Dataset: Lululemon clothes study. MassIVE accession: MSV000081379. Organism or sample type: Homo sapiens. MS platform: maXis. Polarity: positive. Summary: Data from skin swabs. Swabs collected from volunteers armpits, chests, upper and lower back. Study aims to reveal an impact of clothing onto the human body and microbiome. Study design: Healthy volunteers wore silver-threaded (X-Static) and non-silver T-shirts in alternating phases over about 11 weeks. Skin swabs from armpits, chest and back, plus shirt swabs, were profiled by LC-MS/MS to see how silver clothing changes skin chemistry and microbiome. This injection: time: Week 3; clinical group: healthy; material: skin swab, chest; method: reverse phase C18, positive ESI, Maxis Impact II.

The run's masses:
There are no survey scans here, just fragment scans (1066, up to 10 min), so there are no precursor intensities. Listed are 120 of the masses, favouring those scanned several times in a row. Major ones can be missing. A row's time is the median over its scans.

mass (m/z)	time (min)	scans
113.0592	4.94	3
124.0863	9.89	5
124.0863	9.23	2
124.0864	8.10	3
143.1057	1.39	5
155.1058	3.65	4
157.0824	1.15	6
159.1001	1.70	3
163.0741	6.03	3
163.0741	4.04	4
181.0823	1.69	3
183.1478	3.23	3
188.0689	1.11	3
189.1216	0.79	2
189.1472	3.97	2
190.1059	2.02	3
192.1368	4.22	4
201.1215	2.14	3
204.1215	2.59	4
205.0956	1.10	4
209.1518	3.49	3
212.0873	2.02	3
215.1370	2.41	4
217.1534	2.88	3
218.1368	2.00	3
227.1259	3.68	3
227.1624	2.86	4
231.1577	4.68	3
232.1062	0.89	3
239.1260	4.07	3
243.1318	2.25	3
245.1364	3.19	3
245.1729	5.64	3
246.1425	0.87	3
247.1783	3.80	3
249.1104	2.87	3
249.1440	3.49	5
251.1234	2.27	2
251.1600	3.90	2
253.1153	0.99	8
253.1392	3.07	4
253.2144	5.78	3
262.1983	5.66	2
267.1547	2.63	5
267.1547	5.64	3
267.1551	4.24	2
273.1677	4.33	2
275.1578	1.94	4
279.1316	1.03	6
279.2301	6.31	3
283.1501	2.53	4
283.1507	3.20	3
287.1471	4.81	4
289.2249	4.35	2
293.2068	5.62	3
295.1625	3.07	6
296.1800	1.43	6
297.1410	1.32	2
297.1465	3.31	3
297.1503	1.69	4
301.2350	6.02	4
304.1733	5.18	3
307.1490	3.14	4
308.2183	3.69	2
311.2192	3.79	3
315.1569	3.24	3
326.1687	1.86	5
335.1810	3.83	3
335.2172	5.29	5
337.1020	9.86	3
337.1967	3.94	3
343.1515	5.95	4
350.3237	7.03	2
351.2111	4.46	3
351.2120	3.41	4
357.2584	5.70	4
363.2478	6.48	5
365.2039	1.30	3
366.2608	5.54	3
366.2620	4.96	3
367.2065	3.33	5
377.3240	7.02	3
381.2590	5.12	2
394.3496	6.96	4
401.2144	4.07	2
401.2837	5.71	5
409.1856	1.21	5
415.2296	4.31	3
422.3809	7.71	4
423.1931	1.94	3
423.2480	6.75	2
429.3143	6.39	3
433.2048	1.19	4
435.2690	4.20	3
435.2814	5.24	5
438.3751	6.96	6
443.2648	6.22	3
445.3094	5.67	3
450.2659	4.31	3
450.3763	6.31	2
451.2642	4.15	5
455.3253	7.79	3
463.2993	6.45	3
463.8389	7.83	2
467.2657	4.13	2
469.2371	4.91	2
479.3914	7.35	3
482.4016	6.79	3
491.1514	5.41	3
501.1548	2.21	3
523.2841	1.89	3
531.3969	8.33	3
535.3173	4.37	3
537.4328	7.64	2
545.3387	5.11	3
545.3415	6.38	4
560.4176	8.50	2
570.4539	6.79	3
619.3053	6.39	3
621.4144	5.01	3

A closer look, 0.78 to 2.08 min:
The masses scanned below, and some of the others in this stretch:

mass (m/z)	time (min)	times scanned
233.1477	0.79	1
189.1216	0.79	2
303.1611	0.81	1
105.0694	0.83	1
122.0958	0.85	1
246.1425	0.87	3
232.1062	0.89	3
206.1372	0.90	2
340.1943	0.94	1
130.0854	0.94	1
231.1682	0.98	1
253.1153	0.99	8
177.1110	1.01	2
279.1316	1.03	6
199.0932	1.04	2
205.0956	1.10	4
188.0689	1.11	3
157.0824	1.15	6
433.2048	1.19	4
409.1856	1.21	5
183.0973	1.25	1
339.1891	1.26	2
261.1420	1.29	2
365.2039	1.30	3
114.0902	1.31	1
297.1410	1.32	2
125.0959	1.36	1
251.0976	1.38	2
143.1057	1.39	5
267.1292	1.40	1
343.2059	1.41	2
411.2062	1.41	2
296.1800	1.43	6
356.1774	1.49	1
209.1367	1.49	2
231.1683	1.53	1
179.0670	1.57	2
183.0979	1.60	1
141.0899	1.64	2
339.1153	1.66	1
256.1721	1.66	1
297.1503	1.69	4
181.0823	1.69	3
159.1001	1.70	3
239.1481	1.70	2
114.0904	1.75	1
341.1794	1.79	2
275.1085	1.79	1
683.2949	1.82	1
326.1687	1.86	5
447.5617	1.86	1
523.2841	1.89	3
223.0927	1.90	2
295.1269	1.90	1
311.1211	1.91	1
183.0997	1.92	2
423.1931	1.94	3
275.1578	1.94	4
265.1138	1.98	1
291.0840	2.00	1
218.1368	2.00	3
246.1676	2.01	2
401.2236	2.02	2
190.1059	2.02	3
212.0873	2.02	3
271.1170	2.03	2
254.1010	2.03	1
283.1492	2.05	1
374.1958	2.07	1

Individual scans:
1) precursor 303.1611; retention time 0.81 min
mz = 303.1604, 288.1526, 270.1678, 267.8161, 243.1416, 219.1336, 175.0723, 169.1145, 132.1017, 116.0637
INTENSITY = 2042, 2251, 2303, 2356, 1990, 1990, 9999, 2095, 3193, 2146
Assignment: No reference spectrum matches. No formula scored well. Neutral losses: C2H4O2 to 243.1416.

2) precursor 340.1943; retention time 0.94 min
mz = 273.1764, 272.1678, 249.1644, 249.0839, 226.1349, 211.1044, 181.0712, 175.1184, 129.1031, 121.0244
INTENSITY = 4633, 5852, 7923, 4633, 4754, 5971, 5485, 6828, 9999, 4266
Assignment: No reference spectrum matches. No formula scored well.

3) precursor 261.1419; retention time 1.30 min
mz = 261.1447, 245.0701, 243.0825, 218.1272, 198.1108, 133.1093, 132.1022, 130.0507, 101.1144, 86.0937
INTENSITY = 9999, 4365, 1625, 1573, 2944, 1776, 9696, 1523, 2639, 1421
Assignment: [M+H]+ of C11H20N2O5; a weak lead is gamma-Glutamylleucine, CC(C)CC(NC(=O)CCC(N)C(=O)O)C(=O)O or something close to it. A better scan would help confirm this.
Fragment ions: m/z 261.1447 C11H21N2O5+ precursor; m/z 198.1108 C10H16NO3+ loss of CH5NO2; m/z 132.1022 C6H14NO2+ loss of C5H7NO3; m/z 130.0507 C5H8NO3+ loss of C6H13NO2
Structure candidates for C11H20N2O5 [M+H]+, most likely first: gamma-Glutamylleucine, CC(C)CC(NC(=O)CCC(N)C(=O)O)C(=O)O: 35%; gamma-Glu-Ile, CCC(C)C(NC(=O)CCC(N)C(=O)O)C(=O)O: 15%; none of these: 50%

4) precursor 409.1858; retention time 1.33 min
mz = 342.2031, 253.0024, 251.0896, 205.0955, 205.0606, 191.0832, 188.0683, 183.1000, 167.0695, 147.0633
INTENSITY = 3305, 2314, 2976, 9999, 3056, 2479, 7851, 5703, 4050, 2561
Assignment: Tentative composition C22H25N4O4+. A better scan would help confirm this.
Fragment ions: m/z 205.0606 C10H9N2O3+; m/z 191.0832 C10H11N2O2+; m/z 188.0683 C6H10N3O4+; m/z 167.0695 C9H11O3+

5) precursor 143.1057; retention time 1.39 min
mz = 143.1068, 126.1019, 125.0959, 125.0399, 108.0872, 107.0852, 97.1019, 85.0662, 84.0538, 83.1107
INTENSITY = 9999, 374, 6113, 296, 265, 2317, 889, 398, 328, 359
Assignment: C8H15O2+; most likely C8H14O2 as [M+H]+. No structure assigned. A better scan would help confirm this.
Fragment ions: m/z 143.1068 C8H15O2+ precursor; m/z 125.0959 C8H13O+ loss of H2O; m/z 107.0852 C8H11+ loss of 2 H2O; m/z 97.1019 C7H13+ loss of CH2O2; m/z 85.0662 C5H9O+ loss of C3H6O
Structure candidates for C8H14O2 [M+H]+, most likely first: gamma-Octanolactone, CCCCC1CCC(=O)O1: 9%; 3,6-Octanedione, CCC(=O)CCC(=O)CC: 4%; 6-methylheptane-2,5-dione, CC(=O)CCC(=O)C(C)C: 3%; 3-methylheptane-2,6-dione, CC(=O)CCC(C)C(C)=O: 3%; 2,5-Octanedione, CCCC(=O)CCC(C)=O: 3%; none of these: 78%

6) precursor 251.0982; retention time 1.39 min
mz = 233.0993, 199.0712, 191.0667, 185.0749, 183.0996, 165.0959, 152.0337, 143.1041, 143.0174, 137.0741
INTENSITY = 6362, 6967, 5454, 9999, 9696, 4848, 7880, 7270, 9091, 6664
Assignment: Tentative composition C10H16N2NaO4+. Class: Carboxylic acids and derivatives. Another ion of the same compound would help confirm this.
Fragment ions: m/z 191.0667 C9H12NaO3+ loss of CH4N2O

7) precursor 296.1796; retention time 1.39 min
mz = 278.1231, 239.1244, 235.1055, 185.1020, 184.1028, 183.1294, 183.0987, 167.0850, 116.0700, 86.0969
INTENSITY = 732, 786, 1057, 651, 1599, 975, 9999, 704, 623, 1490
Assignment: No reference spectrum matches. No formula scored well. By mass alone: 116.0700 C5H10NO2+, 86.0969 C5H12N+.

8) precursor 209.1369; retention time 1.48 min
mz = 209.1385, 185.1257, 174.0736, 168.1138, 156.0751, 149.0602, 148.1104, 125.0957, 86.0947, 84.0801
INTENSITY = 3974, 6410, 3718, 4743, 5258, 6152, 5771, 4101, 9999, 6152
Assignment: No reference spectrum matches. No formula scored well. By mass alone: 86.0947 C5H12N+, 84.0801 C5H10N+.

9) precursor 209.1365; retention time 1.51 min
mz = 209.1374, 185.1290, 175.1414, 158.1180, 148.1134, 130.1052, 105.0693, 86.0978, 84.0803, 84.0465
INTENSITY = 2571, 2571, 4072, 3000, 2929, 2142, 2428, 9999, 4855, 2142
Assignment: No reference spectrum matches. No formula scored well. By mass alone: 86.0978 C5H12N+, 84.0803 C5H10N+.

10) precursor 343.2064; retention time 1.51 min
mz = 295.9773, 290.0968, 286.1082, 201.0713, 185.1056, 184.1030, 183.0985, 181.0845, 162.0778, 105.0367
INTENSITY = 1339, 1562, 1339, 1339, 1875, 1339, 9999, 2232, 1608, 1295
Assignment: Composition C16H32NaO6+; not identified further. A better scan would help confirm this.

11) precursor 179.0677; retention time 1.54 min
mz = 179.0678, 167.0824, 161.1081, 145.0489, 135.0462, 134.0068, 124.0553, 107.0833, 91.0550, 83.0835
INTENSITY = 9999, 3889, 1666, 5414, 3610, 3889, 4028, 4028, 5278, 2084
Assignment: Tentative composition C8H12NaO3+. Another ion of the same compound would help confirm this.

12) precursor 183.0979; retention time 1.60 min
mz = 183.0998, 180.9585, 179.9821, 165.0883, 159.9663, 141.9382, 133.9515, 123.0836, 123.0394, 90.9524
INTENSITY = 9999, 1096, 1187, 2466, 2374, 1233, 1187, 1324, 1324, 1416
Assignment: Tentative composition C8H16NaO3+. A better scan would help confirm this.

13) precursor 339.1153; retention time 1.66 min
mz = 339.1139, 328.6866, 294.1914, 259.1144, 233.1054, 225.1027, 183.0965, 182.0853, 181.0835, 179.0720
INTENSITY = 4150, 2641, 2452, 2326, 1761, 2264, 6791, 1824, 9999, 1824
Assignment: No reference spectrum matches. Candidate ion formulas, none certain: C16H17F2N2O4+, score 0.30.

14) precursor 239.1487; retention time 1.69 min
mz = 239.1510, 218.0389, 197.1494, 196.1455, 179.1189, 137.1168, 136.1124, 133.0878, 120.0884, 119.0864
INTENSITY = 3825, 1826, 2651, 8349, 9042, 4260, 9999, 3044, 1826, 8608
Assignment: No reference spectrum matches. Candidate ion formulas, none certain: C11H19N4O2+, score 0.22.

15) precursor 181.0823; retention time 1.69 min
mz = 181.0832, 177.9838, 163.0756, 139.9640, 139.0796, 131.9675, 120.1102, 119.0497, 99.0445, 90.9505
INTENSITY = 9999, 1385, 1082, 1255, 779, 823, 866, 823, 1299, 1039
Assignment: Tentative composition C8H14NaO3+. Another ion of the same compound would help confirm this.

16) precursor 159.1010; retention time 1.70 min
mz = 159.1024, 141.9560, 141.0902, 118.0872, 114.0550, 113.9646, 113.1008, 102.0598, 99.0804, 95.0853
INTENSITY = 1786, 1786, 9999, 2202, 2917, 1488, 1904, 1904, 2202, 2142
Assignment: C8H15O3+; most likely C8H14O3 as [M+H]+. No structure assigned.

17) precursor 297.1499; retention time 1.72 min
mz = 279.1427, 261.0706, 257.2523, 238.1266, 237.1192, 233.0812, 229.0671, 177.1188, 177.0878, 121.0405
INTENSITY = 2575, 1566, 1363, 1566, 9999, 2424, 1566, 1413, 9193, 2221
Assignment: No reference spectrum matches. No formula scored well.

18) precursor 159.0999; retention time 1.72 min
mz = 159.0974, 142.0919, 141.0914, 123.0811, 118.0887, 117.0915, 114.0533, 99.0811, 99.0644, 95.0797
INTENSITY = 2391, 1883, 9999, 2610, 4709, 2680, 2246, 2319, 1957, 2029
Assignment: Tentative composition C8H15O3+.
Fragment ions: m/z 141.0914 C8H13O2+ loss of H2O; m/z 123.0811 C8H11O+ loss of 2 H2O; m/z 117.0915 C6H13O2+ loss of C2H2O; m/z 99.0811 C6H11O+ loss of C2H4O2
Structure candidates for C8H14O3 [M+H]+, most likely first: hex-3-en-1-yl methyl carbonate, CCC=CCCOC(=O)OC: 8%; Mollisilactone, CC(C)CC1CC(O)C(=O)O1: 4%; none of these: 88%

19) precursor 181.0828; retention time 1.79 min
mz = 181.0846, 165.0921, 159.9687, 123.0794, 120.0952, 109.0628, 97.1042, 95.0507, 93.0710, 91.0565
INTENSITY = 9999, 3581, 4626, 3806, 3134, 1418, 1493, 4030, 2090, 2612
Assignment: Comes out with scan 16, and together they fit one molecule, C8H14O3, as [M+H]+ there and [M+Na]+ here. That would make the ion C8H14NaO3+.

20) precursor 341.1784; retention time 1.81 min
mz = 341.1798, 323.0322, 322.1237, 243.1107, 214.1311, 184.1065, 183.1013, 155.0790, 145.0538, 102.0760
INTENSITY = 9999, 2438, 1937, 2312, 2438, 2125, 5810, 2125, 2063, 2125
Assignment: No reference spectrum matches. No formula scored well.

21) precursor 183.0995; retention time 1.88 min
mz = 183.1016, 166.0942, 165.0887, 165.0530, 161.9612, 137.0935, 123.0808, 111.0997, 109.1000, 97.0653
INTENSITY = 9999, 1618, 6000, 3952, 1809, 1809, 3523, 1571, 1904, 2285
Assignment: Composition C10H15O3+; not identified further. A better scan would help confirm this.

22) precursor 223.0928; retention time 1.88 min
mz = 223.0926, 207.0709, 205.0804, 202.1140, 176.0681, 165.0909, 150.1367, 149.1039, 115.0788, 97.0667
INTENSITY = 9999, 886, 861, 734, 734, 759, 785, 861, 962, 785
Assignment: Tentative composition C10H16NaO4+. Another ion of the same compound would help confirm this.

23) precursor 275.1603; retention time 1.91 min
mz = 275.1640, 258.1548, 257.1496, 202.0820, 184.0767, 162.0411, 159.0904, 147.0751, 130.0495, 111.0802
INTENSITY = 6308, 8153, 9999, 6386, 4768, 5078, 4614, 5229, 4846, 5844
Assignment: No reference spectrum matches. Candidate ion formulas, none certain: C12H23N2O5+, score 0.89. The first would be C12H22N2O5 as [M+H]+. If C12H23N2O5+: fragment formulas: 257.1496 C12H21N2O4+, 162.0411 C5H8NO5+, 159.0904 C10H11N2+, 147.0751 C5H11N2O3+, 130.0495 C5H8NO3+, 111.0802 C7H11O+. Neutral losses: H2O to 257.1496.

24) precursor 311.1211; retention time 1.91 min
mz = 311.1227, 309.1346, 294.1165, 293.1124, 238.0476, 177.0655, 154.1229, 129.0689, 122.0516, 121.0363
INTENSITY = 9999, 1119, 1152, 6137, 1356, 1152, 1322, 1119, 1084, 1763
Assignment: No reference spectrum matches. Candidate ion formulas, none certain: C12H20N2NaO6+, score 0.13. Neutral losses: H2O to 293.1124.

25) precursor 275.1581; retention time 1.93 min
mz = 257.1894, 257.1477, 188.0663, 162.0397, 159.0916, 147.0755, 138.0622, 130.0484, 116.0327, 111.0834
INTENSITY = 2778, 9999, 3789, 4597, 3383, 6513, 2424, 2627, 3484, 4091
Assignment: Tentative composition C12H23N2O5+. Another ion of the same compound would help confirm this.
Fragment ions: m/z 257.1477 C12H21N2O4+ loss of H2O; m/z 162.0397 C5H8NO5+ loss of C7H15N; m/z 159.0916 C10H11N2+; m/z 147.0755 C5H11N2O3+ loss of C7H12O2; m/z 130.0484 C5H8NO3+ loss of C7H15NO2; m/z 116.0327 C4H6NO3+ loss of C8H17NO2

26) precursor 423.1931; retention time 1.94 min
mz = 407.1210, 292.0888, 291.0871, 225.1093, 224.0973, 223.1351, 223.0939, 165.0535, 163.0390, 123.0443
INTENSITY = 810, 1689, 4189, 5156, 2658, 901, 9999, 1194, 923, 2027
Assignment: Tentative composition C20H32NaO8+. A better scan would help confirm this.
Fragment ions: m/z 291.0871 C13H16NaO6+ loss of C7H16O2; m/z 225.1093 C10H18NaO4+ loss of C10H14O4; m/z 223.1351 C13H19O3+; m/z 223.0939 C10H16NaO4+; m/z 163.0390 C9H7O3+; m/z 123.0443 C7H7O2+

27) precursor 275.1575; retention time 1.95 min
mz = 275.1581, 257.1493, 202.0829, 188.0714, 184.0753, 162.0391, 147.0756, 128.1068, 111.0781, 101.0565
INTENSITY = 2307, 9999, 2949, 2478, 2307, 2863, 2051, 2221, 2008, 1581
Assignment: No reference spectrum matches. Candidate ion formulas, none certain: C12H23N2O5+, score 0.39. Neutral losses: H2O to 257.1493.

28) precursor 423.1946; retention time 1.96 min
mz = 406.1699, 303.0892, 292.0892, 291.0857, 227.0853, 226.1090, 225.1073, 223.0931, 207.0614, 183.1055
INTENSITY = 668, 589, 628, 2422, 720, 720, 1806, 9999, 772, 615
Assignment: Tentative composition C20H32NaO8+. A better scan would help confirm this.
Fragment ions: m/z 291.0857 C13H16NaO6+ loss of C7H16O2; m/z 225.1073 C10H18NaO4+ loss of C10H14O4; m/z 223.0931 C10H16NaO4+; m/z 207.0614 C9H12NaO4+

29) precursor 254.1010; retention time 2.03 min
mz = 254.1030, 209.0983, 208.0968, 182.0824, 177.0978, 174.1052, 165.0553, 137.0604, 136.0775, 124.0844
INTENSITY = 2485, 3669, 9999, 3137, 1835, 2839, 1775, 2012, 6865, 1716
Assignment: [M+H]+ of C12H15NO5; a weak lead is N-Lactoyl-tyrosine (N-Lac-Tyr), CC(O)C(=O)NC(Cc1ccc(O)cc1)C(=O)O or something close to it.
Fragment ions: m/z 254.1030 C12H16NO5+ precursor; m/z 208.0968 C11H14NO3+ loss of CH2O2; m/z 182.0824 C9H12NO3+ loss of C3H4O2; m/z 165.0553 C9H9O3+ loss of C3H7NO2; m/z 137.0604 C8H9O2+ loss of C4H7NO3; m/z 136.0775 C8H10NO+ loss of C4H6O4
Structure candidates for C12H15NO5 [M+H]+, most likely first: N-Lactoyl-tyrosine (N-Lac-Tyr), CC(O)C(=O)NC(Cc1ccc(O)cc1)C(=O)O: 21%; COCC(=O)NC(Cc1ccc(O)cc1)C(=O)O: 9%; 3-hydroxypropionyl tyrosine, O=C(CCO)NC(Cc1ccc(O)cc1)C(=O)O: 9%; COC(=O)C(Cc1ccc(O)cc1)NC(=O)CO: 7%; none of these: 54%

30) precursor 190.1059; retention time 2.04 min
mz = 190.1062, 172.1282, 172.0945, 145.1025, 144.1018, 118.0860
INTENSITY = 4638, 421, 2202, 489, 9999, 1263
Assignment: Composition C8H16NO4+; not identified further. A better scan would help confirm this.
Fragment ions: m/z 190.1062 C8H16NO4+ precursor; m/z 144.1018 C7H14NO2+ loss of CH2O2; m/z 118.0860 C5H12NO2+ loss of C3H4O2

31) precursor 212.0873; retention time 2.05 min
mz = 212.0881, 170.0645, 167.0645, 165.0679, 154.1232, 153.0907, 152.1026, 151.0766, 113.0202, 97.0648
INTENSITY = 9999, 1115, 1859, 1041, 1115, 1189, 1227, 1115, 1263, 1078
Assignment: Tentative composition C8H15NNaO4+. Another ion of the same compound would help confirm this.

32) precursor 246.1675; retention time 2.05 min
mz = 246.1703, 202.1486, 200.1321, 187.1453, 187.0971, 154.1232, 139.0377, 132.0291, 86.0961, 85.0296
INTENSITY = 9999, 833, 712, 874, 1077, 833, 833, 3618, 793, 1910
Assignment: Tentative composition C12H24NO4+. A better scan would help confirm this.

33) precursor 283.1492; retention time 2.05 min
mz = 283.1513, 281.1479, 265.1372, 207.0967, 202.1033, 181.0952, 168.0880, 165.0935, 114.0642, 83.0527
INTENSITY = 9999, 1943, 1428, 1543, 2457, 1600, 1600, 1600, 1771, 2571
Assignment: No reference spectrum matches. No formula scored well. Neutral losses: H2O to 265.1372.

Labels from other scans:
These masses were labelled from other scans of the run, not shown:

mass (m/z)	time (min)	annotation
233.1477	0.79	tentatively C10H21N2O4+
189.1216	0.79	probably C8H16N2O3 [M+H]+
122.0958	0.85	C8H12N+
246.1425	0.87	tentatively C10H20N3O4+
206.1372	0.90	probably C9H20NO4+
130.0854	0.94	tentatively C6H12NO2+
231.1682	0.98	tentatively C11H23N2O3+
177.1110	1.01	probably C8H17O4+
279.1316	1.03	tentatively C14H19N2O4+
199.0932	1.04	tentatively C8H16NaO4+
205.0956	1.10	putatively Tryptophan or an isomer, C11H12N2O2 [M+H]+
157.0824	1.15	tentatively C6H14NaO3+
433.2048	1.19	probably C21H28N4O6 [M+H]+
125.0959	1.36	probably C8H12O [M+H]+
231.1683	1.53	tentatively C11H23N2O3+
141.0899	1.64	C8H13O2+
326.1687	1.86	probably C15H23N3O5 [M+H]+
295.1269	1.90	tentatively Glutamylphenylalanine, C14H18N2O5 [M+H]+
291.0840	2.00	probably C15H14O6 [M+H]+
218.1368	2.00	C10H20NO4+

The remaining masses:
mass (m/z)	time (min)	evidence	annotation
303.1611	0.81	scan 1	no label
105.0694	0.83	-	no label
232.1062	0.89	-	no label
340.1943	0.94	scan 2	no label
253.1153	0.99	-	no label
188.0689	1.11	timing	probably [M+H-NH3]+ of the molecule that gives 205.0956 (putatively Tryptophan or an isomer)
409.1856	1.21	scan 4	tentatively C22H25N4O4+
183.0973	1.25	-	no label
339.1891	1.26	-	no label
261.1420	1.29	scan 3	tentatively gamma-Glutamylleucine or an isomer, C11H20N2O5 [M+H]+
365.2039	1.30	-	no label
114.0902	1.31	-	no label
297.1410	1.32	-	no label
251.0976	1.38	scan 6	tentatively C10H16N2NaO4+
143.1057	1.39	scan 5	probably C8H14O2 [M+H]+
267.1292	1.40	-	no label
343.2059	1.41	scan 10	probably C16H32NaO6+
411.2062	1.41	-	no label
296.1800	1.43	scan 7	no label
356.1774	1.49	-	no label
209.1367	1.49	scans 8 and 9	no label
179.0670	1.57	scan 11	tentatively C8H12NaO3+
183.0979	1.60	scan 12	tentatively C8H16NaO3+
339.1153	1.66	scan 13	no label
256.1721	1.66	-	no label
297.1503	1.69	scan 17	no label
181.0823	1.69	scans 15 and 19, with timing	probably [M+Na]+ of the molecule that gives 159.1001 (C8H14O3)
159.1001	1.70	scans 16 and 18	probably C8H14O3 [M+H]+
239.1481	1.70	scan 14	no label
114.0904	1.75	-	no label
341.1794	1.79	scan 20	no label
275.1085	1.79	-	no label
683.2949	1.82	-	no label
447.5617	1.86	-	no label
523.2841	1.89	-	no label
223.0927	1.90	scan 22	tentatively C10H16NaO4+
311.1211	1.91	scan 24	no label
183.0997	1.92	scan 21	probably C10H15O3+
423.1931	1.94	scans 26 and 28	tentatively C20H32NaO8+
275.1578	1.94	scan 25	tentatively C12H23N2O5+
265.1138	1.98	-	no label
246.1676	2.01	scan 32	tentatively C12H24NO4+
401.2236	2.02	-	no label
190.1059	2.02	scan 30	probably C8H16NO4+
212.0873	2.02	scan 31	tentatively C8H15NNaO4+
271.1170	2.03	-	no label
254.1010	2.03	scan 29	tentatively N-Lactoyl-tyrosine (N-Lac-Tyr) or an isomer, C12H15NO5 [M+H]+
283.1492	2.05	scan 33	no label
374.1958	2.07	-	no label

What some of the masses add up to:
- At 1.10 min, 2 masses probably come from one molecule, putatively Tryptophan or an isomer (C11H12N2O2): 205.0956 [M+H]+ and 188.0689 [M+H-NH3]+.
- At 1.70 min, 2 masses probably come from one molecule, C8H14O3: 159.1001 [M+H]+ and 181.0823 [M+Na]+.